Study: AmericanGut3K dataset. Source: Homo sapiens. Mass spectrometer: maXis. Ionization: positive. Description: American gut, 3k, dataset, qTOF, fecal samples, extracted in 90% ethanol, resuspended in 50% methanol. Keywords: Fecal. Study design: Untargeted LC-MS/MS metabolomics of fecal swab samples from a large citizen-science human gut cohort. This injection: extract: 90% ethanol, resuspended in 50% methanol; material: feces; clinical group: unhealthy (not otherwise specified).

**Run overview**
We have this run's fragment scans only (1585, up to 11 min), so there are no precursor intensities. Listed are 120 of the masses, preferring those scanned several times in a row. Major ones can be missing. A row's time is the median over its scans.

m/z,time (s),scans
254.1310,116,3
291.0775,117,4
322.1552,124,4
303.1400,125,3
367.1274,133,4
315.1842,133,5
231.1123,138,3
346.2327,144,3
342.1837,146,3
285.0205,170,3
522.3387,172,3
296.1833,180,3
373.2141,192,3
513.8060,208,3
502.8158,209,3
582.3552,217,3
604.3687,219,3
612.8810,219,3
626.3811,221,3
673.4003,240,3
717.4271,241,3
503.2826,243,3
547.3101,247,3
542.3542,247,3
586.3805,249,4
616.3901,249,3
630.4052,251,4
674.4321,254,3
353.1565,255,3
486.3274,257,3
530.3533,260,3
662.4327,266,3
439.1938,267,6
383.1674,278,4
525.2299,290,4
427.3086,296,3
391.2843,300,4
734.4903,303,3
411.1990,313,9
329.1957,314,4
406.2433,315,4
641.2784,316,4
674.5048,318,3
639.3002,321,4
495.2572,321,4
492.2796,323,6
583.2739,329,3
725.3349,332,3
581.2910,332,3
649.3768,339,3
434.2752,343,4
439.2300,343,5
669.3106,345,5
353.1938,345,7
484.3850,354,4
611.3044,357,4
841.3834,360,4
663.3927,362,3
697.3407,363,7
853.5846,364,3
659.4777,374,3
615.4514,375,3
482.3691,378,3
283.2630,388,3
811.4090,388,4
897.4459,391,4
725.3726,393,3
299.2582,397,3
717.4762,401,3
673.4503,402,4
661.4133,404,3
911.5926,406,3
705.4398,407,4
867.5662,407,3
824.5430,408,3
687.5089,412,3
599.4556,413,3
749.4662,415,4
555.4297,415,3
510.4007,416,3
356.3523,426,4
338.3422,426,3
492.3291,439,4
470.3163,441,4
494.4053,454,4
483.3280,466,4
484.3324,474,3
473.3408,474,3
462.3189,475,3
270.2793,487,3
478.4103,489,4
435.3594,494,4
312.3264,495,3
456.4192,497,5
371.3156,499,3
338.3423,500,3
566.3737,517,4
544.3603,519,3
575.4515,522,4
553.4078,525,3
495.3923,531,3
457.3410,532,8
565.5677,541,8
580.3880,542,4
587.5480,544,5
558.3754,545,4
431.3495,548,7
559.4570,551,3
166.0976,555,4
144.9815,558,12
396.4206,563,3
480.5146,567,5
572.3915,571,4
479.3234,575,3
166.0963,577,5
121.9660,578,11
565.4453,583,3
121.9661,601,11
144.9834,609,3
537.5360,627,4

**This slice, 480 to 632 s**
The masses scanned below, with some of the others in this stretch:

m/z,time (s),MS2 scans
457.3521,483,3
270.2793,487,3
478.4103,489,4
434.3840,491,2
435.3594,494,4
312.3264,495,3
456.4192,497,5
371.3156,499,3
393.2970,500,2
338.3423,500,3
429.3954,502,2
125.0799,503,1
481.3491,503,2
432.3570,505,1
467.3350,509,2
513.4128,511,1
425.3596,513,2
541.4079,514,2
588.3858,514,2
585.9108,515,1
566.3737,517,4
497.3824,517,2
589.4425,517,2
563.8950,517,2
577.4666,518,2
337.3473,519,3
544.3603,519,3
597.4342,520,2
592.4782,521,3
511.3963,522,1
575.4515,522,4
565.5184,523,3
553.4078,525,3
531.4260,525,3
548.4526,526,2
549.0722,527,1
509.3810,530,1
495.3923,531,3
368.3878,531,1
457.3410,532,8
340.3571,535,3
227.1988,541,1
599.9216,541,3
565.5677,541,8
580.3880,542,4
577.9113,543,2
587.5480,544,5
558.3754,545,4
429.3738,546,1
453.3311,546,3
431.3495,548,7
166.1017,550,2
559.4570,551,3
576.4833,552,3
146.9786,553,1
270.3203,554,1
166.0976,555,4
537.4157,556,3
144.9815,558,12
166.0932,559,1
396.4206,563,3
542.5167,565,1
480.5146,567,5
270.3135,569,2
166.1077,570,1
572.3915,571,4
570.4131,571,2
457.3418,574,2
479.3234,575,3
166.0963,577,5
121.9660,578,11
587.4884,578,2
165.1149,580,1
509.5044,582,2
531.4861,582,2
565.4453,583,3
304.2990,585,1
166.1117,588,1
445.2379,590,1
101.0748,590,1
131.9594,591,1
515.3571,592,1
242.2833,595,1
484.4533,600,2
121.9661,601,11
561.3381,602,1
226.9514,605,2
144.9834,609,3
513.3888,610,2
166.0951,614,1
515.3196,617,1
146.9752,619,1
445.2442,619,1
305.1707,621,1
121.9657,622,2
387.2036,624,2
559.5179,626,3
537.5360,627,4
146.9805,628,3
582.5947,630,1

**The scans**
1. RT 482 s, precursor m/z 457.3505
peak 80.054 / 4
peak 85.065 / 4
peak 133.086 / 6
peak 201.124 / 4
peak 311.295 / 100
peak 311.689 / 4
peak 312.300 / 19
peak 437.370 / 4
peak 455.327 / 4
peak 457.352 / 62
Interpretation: Tentative composition C26H49O6+.
Assigned peaks: 457.352: precursor; 311.295: C20H39O2+
Ranked candidates for C26H48O6 [M+H]+: 6-(2-octadecanoyloxyethoxy)-6-oxohexanoic acid, CCCCCCCCCCCCCCCCCC(=O)OCCOC(=O)CCCCC(=O)O, p=0.46; something else, p=0.54

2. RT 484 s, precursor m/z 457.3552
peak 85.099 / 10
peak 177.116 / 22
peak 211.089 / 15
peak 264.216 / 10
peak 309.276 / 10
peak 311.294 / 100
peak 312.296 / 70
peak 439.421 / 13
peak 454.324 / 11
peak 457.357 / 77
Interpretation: Tentative composition C26H49O6+. This scan alone may not settle the call.

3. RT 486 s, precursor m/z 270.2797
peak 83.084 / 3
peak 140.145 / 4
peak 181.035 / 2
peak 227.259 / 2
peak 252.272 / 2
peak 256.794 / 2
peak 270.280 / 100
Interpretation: Tentative composition C17H36NO+.

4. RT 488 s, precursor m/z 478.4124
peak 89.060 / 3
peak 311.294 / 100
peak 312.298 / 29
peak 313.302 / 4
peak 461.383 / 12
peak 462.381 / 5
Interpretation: The ion is C26H56NO6+. Much of the strong signal is not assigned to this ion.

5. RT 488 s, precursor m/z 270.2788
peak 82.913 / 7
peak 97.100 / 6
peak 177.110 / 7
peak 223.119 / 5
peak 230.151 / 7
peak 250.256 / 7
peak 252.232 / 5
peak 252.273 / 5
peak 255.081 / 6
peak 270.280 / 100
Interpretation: Tentative composition C17H36NO+.

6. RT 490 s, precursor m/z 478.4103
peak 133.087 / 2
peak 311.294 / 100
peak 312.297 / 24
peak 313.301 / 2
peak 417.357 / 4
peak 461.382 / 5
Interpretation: The ion is C26H56NO6+. Much of the strong signal is not assigned to this ion.

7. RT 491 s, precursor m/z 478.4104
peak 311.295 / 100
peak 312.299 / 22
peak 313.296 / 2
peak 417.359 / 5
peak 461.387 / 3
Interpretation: The ion is C26H56NO6+. Much of the strong signal is not assigned to this ion.

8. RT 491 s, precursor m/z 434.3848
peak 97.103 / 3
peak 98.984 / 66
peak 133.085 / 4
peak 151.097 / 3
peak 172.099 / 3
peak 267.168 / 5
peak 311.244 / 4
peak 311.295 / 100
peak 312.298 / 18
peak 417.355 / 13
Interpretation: The ion is C24H52NO5+. Much of the strong signal is not assigned to this ion.

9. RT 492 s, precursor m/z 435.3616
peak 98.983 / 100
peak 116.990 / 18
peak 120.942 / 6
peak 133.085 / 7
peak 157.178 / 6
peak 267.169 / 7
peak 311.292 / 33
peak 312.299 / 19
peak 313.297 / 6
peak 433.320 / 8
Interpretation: [M+H]+ of C24H51O4P; best candidate, uncertain: Tris(2-ethylhexyl)phosphate, CCCCC(CC)COP(=O)(OCC(CC)CCCC)OCC(CC)CCCC. This scan alone may not settle the call.
Assigned peaks: 98.983: H4O4P+
Ranked candidates for C24H51O4P [M+H]+: Tris(2-ethylhexyl)phosphate, CCCCC(CC)COP(=O)(OCC(CC)CCCC)OCC(CC)CCCC, p=0.52; trioctyl phosphate, CCCCCCCCOP(=O)(OCCCCCCCC)OCCCCCCCC, p=0.06; something else, p=0.42

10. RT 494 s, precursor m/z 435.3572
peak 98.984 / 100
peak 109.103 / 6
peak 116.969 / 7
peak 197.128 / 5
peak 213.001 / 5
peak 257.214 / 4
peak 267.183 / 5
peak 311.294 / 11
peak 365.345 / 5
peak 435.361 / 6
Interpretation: Tentative composition C24H52O4P+.
Assigned peaks: 435.361: precursor; 98.984: H4O4P+
Ranked candidates for C24H51O4P [M+H]+: didodecyl hydrogen phosphate, CCCCCCCCCCCCOP(=O)(O)OCCCCCCCCCCCC, p=0.21; bis(2-butyloctyl) hydrogen phosphate, CCCCCCC(CCCC)COP(=O)(O)OCC(CCCC)CCCCCC, p=0.05; Tris(2-ethylhexyl)phosphate, CCCCC(CC)COP(=O)(OCC(CC)CCCC)OCC(CC)CCCC, p=0.04; something else, p=0.70

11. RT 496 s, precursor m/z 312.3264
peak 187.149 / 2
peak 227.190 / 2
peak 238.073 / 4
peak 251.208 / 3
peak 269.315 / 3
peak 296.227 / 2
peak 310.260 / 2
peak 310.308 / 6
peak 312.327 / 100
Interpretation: Tentative composition C20H42NO+.

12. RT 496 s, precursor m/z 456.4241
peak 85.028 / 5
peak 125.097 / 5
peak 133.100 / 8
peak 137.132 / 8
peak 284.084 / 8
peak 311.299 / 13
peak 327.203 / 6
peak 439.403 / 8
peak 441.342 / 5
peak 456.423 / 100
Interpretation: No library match. No formula scored well. Small ions: 137.132 C10H17+, 85.028 C4H5O2+.

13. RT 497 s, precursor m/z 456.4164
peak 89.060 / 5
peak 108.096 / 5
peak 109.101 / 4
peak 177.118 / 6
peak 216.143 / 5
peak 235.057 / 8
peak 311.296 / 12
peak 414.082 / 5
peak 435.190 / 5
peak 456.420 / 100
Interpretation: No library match. No formula scored well. Small ions: 109.101 C8H13+, 89.060 C4H9O2+. Often a marker: 89.060 (polyethylene glycol unit); isomers are possible.

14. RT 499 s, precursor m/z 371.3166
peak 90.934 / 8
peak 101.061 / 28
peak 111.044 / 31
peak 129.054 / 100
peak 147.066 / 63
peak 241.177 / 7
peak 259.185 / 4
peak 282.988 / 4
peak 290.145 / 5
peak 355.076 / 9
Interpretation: The ion is C22H43O4+. This scan alone may not settle the call.
Assigned peaks: 129.054: C6H9O3+; 111.044: C6H7O2+

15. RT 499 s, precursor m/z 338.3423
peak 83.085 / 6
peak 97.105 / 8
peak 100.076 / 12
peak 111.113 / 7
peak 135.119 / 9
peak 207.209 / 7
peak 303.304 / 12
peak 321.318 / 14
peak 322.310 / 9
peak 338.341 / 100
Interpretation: The ion is C22H44NO+.

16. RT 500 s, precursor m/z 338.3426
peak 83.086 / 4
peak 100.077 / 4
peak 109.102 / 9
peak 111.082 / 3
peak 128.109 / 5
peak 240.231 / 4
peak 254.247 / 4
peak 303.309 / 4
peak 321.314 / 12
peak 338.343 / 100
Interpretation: A weak lead: FA 22:1 amide, C22H43NO, [M+H]+.
Assigned peaks: 338.343: precursor; 321.314: C22H41O+; 254.247: C16H32NO+; 240.231: C15H30NO+; 100.077: C5H10NO+; 83.086: C6H11+

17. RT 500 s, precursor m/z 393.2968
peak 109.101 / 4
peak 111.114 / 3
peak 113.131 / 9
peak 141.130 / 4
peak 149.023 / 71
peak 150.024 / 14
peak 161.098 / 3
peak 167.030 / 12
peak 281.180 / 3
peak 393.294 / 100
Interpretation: The ion is C22H42NaO4+. This scan alone may not settle the call.

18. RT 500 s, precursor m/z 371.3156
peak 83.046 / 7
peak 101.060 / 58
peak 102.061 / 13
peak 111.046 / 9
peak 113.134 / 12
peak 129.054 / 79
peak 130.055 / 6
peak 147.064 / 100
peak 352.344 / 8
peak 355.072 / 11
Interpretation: [M+H]+ of C22H42O4; best candidate, uncertain: Di(2-ethylhexyl) adipate, CCCCC(CC)COC(=O)CCCCC(=O)OCC(CC)CCCC. Likely class: Fatty Acyls. This scan alone may not settle the call.
Assigned peaks: 147.064: C6H11O4+; 129.054: C6H9O3+; 101.060: C5H9O2+
Ranked candidates for C22H42O4 [M+H]+: Di(2-ethylhexyl) adipate, CCCCC(CC)COC(=O)CCCCC(=O)OCC(CC)CCCC, p=0.52; Dioctyl adipate, CCCCCCCCOC(=O)CCCCC(=O)OCCCCCCCC, p=0.07; dioctan-2-yl hexanedioate, CCCCCCC(C)OC(=O)CCCCC(=O)OC(C)CCCCCC, p=0.03; something else, p=0.38

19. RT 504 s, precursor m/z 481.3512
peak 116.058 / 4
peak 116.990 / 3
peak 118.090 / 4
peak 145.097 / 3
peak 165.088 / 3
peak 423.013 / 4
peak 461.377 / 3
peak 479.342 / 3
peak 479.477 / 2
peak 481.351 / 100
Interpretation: Tentative composition C26H50NaO6+. Another ion of the same compound would help confirm this.

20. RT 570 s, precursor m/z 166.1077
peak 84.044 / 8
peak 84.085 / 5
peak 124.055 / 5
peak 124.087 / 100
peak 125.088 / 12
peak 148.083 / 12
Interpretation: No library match. No formula scored well.

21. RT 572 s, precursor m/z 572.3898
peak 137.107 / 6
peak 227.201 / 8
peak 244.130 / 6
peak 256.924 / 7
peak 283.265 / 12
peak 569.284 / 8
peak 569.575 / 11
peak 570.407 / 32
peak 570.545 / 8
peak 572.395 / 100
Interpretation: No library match. No formula scored well. Small ions: 137.107 C8H13N2+.

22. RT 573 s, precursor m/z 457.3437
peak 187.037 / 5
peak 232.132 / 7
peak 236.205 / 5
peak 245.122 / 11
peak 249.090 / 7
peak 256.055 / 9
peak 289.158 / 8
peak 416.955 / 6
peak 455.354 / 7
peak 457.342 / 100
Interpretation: Tentative composition C28H45N2O3+. This scan alone may not settle the call.

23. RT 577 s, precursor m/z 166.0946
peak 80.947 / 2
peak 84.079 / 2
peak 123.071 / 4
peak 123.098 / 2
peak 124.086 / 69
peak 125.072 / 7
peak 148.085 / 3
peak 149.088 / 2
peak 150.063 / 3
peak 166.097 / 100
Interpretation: Likely formula C8H11N3O ([M+H]+, ion C8H12N3O+).
Assigned peaks: 166.097: precursor; 125.072: C6H9N2O+; 124.086: C6H10N3+
Ranked candidates for C8H11N3O [M+H]+: CC(=O)Nc1ccc(C)c(N)n1 (in silico), p=0.08; CC(=O)Nc1cc(C)cc(N)n1 (in silico), p=0.04; CC(=O)Nc1nc(N)ccc1C (in silico), p=0.03; something else, p=0.85

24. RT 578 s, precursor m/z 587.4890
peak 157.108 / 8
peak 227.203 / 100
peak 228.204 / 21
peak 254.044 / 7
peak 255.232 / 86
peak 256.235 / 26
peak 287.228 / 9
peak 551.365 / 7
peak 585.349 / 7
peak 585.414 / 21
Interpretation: Tentative composition C34H67O7+.

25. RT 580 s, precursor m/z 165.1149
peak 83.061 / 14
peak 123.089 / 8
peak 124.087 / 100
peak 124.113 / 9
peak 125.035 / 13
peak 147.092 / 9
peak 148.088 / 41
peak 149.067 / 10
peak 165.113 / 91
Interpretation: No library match. No formula scored well. Losses from the precursor: NH3 to 148.088. Small ions: 83.061 C4H7N2+.

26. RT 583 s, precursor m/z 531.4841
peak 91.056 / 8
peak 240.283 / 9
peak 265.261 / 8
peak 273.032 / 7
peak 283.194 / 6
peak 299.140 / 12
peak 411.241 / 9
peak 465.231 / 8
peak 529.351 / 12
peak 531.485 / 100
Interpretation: Tentative composition C32H64N2NaO2+. Another ion of the same compound would help confirm this.

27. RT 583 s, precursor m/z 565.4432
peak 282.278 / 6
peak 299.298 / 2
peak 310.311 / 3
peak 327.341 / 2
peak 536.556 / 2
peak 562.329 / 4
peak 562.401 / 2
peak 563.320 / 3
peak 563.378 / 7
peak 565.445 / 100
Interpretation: Tentative composition C32H62NaO6+. Another ion of the same compound would help confirm this.

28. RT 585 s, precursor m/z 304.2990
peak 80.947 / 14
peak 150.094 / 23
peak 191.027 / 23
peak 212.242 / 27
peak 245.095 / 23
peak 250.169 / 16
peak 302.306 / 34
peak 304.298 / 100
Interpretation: Tentative composition C21H38N+. Much of the strong signal is not assigned to this ion.

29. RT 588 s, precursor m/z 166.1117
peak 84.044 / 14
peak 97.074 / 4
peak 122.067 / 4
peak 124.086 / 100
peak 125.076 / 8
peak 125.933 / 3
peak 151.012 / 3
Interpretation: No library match. No formula scored well.

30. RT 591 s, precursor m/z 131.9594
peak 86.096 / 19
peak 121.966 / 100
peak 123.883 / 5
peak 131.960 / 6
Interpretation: Likely inorganic or metal-containing ion.

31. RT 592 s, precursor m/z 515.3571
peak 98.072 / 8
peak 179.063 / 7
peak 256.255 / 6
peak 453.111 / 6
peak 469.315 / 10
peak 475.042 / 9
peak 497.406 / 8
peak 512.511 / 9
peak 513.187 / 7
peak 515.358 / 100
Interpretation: Tentative composition C28H51O8+. This scan alone may not settle the call.

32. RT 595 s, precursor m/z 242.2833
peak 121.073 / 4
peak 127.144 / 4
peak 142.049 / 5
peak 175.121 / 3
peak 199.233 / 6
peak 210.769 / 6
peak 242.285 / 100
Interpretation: Tentative composition C16H36N+.

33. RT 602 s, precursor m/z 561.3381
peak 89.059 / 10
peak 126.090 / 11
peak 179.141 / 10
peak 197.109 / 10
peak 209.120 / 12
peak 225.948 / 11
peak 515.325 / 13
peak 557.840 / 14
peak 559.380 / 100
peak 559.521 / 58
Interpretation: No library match. No formula scored well. Small ions: 89.059 C4H9O2+.

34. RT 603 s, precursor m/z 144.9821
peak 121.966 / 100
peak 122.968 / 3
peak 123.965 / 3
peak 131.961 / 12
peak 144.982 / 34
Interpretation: Likely inorganic or metal-containing ion.

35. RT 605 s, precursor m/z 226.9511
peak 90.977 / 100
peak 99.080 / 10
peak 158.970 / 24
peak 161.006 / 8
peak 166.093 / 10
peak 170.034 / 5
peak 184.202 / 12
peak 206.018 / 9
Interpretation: Likely salt cluster ion. This scan alone may not settle the call.

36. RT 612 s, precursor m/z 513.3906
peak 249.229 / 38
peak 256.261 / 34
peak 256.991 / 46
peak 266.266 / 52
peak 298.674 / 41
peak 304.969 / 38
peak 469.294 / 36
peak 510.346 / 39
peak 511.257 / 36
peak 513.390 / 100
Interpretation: Tentative composition C33H53O4+. This scan alone may not settle the call. Much of the strong signal is not assigned to this ion.

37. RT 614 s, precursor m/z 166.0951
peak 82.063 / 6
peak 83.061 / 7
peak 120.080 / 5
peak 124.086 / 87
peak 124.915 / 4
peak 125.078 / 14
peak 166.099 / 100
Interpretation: Likely formula C8H11N3O ([M+H]+, ion C8H12N3O+).
Assigned peaks: 166.099: precursor; 124.086: C6H10N3+; 83.061: C4H7N2+
Ranked candidates for C8H11N3O [M+H]+: CC(=O)Nc1ccc(C)c(N)n1 (in silico), p=0.08; CC(=O)Nc1cc(C)cc(N)n1 (in silico), p=0.04; CC(=O)Nc1nc(N)ccc1C (in silico), p=0.03; something else, p=0.85

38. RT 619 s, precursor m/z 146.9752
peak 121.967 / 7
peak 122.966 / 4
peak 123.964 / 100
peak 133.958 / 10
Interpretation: Likely inorganic or metal-containing ion.

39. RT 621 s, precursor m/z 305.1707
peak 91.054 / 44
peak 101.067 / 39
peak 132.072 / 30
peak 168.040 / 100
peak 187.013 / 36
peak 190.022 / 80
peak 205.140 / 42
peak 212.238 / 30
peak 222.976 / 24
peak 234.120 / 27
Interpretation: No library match. No formula scored well. Small ions: 91.054 C7H7+. Often a marker: 91.054 (benzyl or tropylium); isomers are possible.

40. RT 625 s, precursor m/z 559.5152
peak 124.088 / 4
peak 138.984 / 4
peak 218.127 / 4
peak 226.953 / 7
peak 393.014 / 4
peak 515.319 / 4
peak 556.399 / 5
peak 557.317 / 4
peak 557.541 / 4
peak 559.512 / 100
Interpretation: Tentative composition C34H68N2NaO2+. Another ion of the same compound would help confirm this.

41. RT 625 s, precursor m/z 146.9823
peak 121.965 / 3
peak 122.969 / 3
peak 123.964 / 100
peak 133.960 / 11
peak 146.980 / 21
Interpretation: Likely inorganic or metal-containing ion.

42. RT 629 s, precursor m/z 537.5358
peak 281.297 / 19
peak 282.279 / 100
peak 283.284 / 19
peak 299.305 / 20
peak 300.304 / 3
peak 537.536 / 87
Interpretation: Likely formula C34H68N2O2 ([M+H]+, ion C34H69N2O2+). This scan alone may not settle the call.
Assigned peaks: 537.536: precursor; 299.305: C18H39N2O+; 282.279: C18H36NO+
Ranked candidates for C34H68N2O2 [M+H]+: N-[2-(hexadecanoylamino)ethyl]hexadecanamide, CCCCCCCCCCCCCCCC(=O)NCCNC(=O)CCCCCCCCCCCCCCC, p=0.45; something else, p=0.55

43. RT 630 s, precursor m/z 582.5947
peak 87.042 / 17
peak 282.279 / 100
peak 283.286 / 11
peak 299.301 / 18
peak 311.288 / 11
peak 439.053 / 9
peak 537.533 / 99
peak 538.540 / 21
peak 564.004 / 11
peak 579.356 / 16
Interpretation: Tentatively N-[2-(hexadecanoylamino)ethyl]octadecanamide, CCCCCCCCCCCCCCCCCC(=O)NCCNC(=O)CCCCCCCCCCCCCCC or a related isomer (C36H72N2O2, [M+NH4]+). This scan alone may not settle the call.
Assigned peaks: 537.533: C34H69N2O2+; 282.279: C18H36NO+

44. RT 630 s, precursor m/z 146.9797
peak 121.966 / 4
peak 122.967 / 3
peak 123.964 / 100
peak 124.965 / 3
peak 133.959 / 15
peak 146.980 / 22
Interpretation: Likely inorganic or metal-containing ion.

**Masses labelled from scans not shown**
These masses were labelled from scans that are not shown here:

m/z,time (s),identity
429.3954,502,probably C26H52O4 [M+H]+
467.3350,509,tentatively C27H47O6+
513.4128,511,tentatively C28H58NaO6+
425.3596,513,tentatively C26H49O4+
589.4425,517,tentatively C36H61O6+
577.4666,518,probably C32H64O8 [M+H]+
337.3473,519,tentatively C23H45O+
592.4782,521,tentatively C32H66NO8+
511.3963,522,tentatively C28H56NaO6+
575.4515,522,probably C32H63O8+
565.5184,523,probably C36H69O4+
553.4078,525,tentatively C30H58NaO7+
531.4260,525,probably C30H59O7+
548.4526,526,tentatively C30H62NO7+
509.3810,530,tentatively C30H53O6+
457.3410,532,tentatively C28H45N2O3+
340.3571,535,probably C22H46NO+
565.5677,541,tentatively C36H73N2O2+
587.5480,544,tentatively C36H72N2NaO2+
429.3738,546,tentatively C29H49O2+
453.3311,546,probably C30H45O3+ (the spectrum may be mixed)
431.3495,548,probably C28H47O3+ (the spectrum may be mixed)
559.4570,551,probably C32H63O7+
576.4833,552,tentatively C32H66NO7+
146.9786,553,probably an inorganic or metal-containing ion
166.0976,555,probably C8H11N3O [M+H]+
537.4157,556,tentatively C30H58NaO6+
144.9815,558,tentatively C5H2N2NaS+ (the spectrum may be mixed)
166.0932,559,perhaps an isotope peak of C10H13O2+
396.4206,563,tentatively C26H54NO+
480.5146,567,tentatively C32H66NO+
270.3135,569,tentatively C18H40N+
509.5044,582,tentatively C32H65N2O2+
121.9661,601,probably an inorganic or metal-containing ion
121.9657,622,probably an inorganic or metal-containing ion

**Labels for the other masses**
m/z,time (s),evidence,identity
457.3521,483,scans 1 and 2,tentatively C26H49O6+
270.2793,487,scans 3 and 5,tentatively C17H36NO+
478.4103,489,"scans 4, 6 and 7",probably C26H56NO6+ (the spectrum may be mixed)
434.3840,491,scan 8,probably C24H52NO5+ (the spectrum may be mixed)
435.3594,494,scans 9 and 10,"tentatively Tris(2-ethylhexyl)phosphate, C24H51O4P [M+H]+, usually a lab contaminant"
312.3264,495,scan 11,tentatively C20H42NO+
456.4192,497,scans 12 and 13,unknown
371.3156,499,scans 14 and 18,"tentatively Di(2-ethylhexyl) adipate, C22H42O4 [M+H]+, usually a lab contaminant"
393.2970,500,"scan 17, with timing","probably [M+Na]+ of the molecule that gives 371.3156 (tentatively Di(2-ethylhexyl) adipate), usually a lab contaminant"
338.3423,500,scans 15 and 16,"tentatively FA 22:1 amide, C22H43NO [M+H]+, usually a lab contaminant"
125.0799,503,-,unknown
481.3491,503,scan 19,tentatively C26H50NaO6+
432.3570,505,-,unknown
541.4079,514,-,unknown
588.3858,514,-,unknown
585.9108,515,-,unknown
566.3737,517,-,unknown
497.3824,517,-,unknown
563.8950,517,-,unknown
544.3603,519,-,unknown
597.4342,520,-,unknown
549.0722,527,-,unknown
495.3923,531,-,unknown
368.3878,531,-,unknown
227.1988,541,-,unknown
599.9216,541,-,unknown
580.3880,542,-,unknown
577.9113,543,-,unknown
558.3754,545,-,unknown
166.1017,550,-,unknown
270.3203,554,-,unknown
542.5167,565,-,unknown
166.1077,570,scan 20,unknown
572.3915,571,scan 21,unknown
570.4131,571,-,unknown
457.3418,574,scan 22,tentatively C28H45N2O3+
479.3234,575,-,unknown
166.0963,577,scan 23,probably C8H11N3O [M+H]+
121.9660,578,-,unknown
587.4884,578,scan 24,tentatively C34H67O7+
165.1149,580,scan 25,unknown
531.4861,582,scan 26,tentatively C32H64N2NaO2+
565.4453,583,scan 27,tentatively C32H62NaO6+
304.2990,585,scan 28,tentatively C21H38N+ (the spectrum may be mixed)
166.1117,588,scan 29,unknown
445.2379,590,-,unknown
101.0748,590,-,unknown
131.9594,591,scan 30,probably an inorganic or metal-containing ion
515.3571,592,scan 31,tentatively C28H51O8+
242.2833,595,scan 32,tentatively C16H36N+
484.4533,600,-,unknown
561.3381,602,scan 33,unknown
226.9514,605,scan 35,probably a salt cluster ion
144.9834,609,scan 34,probably an inorganic or metal-containing ion
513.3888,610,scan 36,tentatively C33H53O4+ (the spectrum may be mixed)
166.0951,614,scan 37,probably C8H11N3O [M+H]+
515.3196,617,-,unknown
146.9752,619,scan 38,probably an inorganic or metal-containing ion
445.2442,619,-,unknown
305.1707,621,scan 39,unknown
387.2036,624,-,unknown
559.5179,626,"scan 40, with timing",probably [M+Na]+ of the molecule that gives 537.5360 (C34H68N2O2)
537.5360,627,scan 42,probably C34H68N2O2 [M+H]+
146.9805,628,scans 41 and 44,probably an inorganic or metal-containing ion
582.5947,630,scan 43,"tentatively N-[2-(hexadecanoylamino)ethyl]octadecanamide or an isomer, C36H72N2O2 [M+NH4]+, usually a lab contaminant"

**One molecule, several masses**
- At 499 s, 2 masses probably come from one molecule, tentatively Di(2-ethylhexyl) adipate (C22H42O4), usually a lab contaminant: 371.3156 [M+H]+ and 393.2970 [M+Na]+.
- At 627 s, 2 masses probably come from one molecule, C34H68N2O2: 537.5360 [M+H]+ and 559.5179 [M+Na]+.